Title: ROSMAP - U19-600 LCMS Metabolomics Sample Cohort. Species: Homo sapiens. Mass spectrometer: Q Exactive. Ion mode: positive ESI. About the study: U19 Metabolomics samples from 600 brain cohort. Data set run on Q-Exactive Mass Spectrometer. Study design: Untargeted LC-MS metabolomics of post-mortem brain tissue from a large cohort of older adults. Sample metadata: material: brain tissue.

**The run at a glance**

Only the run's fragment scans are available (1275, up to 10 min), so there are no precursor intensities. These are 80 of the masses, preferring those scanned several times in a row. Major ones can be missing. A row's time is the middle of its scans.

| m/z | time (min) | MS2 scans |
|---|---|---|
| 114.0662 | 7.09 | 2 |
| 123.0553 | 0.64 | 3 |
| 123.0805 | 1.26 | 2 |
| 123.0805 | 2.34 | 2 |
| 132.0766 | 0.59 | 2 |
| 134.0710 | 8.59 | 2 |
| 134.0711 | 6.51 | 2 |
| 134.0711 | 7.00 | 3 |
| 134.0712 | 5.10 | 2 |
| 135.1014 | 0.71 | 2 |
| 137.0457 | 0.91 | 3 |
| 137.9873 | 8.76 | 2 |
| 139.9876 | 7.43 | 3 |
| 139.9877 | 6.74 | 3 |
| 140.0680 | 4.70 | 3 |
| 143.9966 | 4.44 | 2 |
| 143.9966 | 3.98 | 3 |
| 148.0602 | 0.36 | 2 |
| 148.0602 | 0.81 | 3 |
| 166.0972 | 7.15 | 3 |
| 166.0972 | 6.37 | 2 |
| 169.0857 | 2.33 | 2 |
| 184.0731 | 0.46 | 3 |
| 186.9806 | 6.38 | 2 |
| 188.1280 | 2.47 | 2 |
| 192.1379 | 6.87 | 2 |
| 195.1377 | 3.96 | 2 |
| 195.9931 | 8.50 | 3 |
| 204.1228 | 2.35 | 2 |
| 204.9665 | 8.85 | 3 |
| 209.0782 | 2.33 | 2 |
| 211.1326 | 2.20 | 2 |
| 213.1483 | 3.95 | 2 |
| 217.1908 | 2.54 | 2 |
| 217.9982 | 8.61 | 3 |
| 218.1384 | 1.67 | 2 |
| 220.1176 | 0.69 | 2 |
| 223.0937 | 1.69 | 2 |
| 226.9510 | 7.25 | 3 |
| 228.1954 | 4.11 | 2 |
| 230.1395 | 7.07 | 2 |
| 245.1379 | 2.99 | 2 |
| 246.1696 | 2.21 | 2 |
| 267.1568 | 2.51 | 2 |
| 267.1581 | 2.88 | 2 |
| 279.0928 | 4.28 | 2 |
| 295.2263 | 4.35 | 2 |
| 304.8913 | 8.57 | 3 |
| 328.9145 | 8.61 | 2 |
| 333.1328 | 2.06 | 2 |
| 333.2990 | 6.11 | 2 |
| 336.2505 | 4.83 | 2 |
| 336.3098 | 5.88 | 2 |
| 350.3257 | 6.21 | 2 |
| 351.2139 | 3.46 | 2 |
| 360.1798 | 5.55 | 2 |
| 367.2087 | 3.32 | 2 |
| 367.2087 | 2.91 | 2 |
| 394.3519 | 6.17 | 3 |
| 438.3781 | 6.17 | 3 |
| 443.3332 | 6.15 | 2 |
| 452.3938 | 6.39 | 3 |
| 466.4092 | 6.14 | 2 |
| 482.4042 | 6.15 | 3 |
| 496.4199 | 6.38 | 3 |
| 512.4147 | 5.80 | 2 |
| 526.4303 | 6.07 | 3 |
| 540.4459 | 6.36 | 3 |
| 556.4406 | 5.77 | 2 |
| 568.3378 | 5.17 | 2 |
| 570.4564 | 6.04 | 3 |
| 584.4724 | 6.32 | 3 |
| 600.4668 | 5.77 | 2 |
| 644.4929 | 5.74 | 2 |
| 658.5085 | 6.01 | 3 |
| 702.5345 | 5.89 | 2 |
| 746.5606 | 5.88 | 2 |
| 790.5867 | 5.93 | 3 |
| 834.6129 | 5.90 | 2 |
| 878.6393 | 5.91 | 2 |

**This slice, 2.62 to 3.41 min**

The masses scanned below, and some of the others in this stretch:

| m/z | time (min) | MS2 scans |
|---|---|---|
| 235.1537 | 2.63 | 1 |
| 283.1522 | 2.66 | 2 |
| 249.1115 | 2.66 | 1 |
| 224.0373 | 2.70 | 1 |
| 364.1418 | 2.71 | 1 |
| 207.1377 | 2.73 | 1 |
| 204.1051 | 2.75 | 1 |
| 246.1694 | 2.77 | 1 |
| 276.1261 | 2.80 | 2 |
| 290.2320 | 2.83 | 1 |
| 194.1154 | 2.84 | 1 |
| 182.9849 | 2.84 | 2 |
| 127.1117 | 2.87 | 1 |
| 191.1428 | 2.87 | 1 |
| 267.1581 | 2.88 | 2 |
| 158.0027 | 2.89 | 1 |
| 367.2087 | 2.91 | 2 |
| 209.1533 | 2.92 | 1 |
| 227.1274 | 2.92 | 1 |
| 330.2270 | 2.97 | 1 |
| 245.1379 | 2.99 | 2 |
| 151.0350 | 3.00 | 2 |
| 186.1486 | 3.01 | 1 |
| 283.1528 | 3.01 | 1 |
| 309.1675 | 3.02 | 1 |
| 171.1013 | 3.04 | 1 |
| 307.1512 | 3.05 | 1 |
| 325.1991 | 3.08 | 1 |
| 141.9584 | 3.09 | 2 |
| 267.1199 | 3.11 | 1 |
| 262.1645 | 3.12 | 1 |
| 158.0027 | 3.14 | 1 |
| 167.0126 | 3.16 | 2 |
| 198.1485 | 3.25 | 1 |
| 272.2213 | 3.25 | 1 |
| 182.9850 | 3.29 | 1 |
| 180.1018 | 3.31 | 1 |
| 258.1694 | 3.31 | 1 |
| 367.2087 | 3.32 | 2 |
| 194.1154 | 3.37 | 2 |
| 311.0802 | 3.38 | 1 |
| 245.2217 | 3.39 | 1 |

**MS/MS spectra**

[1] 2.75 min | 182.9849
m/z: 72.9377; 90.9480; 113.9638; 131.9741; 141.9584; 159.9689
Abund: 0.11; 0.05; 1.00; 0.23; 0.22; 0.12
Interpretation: Likely inorganic or metal-containing ion.

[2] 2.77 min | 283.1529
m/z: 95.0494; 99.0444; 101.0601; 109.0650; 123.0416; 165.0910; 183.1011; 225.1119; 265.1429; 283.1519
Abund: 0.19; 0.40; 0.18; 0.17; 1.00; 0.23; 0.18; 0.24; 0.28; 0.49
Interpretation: Precursor loses H2O to 265.1429. Best ion formula, uncertain: C15H23O5+. This ion alone may not settle the call.

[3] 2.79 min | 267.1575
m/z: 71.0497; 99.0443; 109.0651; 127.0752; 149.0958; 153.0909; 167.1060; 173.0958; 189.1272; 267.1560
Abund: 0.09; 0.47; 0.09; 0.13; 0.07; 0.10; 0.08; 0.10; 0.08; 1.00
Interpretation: Low-mass fragments fit 149.0958 C10H13O+, 127.0752 C7H11O2+, 109.0651 C7H9O+, 99.0443 C5H7O2+, 71.0497 C4H7O+.

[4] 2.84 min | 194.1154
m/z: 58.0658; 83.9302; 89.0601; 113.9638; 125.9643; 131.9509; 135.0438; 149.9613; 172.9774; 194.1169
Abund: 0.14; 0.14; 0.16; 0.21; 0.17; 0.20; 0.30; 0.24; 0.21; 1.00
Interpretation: Likely inorganic or metal-containing ion. This scan alone may not settle the call.

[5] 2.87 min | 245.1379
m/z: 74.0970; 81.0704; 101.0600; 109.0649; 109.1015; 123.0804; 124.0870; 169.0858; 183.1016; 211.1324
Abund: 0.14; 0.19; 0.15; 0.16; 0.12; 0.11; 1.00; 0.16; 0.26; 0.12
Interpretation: The ion is C12H21O5+. This scan alone may not settle the call.

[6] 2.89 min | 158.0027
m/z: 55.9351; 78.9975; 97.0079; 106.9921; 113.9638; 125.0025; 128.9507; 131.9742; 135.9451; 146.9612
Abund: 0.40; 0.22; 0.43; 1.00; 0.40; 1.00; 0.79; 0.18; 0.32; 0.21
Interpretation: Probably not a sample metabolite as such: iron adduct ion, FeC5H10O2+. This scan alone may not settle the call.

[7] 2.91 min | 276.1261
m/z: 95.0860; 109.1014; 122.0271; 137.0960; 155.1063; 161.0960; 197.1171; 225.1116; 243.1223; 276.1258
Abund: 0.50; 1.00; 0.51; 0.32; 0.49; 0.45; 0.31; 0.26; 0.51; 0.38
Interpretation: C12H22NO4S+; most likely C12H21NO4S as [M+H]+. No structure assigned. This scan alone may not settle the call.
Structure candidates for C12H21NO4S [M+H]+, most likely first:
- 35% 2-(7-carboxyheptyl)-1,3-thiazolidine-4-carboxylic acid, O=C(O)CCCCCCCC1NC(C(=O)O)CS1
- 65% something else

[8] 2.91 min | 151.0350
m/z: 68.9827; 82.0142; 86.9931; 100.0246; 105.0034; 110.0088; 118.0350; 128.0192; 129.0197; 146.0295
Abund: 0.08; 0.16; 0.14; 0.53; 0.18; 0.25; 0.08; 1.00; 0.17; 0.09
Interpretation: Probably not a sample metabolite as such: magnesium adduct ion, MgC5H7N2O2+.

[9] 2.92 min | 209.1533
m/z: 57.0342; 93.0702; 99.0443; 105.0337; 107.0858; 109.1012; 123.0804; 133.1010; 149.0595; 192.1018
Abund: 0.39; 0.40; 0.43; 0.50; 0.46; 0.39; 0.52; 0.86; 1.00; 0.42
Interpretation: The ion is C13H21O2+.
Structure candidates for C13H20O2 [M+H]+, most likely first:
- 34% CC(=O)C=CC12OC1(C)CCCC2(C)C
- 7% CC1=CC(=O)CC(C)(C)C1C=CC(C)O
- 6% CC1CCC(C(C)C)C2(O)CC(=O)C=C12
- 53% something else

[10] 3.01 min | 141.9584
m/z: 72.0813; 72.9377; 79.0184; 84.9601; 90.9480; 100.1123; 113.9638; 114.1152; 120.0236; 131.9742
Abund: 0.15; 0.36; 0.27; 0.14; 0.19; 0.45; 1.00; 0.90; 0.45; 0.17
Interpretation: Probably not a sample metabolite as such: iron adduct ion, FeC3H4NO2+. This scan alone may not settle the call.

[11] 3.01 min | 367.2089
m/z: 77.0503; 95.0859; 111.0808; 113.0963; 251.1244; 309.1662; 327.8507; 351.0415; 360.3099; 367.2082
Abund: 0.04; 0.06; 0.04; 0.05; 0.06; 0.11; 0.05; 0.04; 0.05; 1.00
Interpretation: Best ion formula, uncertain: C18H32NaO6+.

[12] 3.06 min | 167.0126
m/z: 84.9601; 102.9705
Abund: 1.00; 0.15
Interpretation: Likely inorganic or metal-containing ion.

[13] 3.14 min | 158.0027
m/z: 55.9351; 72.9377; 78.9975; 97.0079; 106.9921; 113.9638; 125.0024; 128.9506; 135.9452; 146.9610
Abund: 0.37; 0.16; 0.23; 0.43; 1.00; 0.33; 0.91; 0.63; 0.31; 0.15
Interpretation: Probably not a sample metabolite as such: iron adduct ion, FeC5H10O2+. This scan alone may not settle the call.

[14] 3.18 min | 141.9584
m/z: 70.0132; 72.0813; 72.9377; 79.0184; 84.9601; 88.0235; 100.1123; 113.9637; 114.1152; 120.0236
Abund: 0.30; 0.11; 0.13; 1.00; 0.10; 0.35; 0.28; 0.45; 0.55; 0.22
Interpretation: Probably not a sample metabolite as such: iron adduct ion, FeC3H4NO2+. This scan alone may not settle the call.

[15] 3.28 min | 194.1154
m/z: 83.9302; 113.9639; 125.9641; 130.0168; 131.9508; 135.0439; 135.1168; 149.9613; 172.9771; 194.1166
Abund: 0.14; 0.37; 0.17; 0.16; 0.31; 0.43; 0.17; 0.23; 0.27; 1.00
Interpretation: Likely inorganic or metal-containing ion. This scan alone may not settle the call.

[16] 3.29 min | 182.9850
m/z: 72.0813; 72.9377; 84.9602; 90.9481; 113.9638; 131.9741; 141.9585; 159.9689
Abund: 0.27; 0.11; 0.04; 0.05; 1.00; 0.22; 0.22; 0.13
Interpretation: Probably not a sample metabolite as such: iron adduct ion, FeC5H7N2O2+.

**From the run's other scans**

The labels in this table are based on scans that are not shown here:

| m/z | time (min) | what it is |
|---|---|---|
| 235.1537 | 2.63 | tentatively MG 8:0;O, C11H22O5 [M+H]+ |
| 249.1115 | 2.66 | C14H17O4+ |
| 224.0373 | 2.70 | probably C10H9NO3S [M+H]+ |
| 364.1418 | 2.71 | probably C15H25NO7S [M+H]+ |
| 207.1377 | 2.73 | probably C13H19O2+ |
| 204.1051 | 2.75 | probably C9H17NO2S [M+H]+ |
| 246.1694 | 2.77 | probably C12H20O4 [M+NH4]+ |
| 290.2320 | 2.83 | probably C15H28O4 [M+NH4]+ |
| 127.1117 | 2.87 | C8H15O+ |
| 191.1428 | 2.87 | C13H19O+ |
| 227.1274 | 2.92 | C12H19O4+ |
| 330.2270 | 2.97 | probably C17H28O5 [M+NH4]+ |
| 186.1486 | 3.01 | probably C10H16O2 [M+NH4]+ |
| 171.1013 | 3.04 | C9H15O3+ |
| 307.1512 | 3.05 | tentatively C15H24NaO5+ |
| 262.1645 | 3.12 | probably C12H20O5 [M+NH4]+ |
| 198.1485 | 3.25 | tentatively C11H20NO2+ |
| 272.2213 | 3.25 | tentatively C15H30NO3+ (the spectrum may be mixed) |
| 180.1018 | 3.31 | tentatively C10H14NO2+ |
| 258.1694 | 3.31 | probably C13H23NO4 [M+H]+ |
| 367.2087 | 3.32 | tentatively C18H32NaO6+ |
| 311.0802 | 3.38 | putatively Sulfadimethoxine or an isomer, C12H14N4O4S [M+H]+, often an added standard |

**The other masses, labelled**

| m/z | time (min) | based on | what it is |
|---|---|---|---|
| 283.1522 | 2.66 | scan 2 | tentatively C15H23O5+ |
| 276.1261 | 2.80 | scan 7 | probably C12H21NO4S [M+H]+ |
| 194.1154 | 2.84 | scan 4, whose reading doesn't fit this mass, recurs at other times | unlabelled (perhaps background, or a peak's tail) |
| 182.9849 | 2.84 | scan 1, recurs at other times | probably an inorganic or metal-containing ion (perhaps background, or a peak's tail) |
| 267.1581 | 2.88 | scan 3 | unlabelled |
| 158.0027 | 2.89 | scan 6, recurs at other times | probably an iron adduct ion (perhaps background, or a peak's tail) |
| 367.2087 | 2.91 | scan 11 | tentatively C18H32NaO6+ |
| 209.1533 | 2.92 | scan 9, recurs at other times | C13H21O2+ (perhaps background, or a peak's tail) |
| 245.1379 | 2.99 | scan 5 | probably C12H21O5+ |
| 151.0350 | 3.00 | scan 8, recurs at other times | probably a magnesium adduct ion (perhaps background, or a peak's tail) |
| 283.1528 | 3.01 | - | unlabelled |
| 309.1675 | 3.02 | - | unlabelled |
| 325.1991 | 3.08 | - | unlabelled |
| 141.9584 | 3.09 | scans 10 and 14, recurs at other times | probably an iron adduct ion (perhaps background, or a peak's tail) |
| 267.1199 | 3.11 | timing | probably [M+Na]+ of the molecule that gives 262.1645 (C12H20O5) |
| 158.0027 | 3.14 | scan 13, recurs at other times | probably an iron adduct ion (perhaps background, or a peak's tail) |
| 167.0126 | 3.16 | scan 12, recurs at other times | probably an inorganic or metal-containing ion (perhaps background, or a peak's tail) |
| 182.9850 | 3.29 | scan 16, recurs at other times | probably an iron adduct ion (perhaps background, or a peak's tail) |
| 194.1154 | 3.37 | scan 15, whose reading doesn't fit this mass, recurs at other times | unlabelled (perhaps background, or a peak's tail) |
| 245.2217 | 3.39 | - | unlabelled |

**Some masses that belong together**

- At 3.12 min, 2 masses probably come from one molecule, C12H20O5: 262.1645 [M+NH4]+ and 267.1199 [M+Na]+.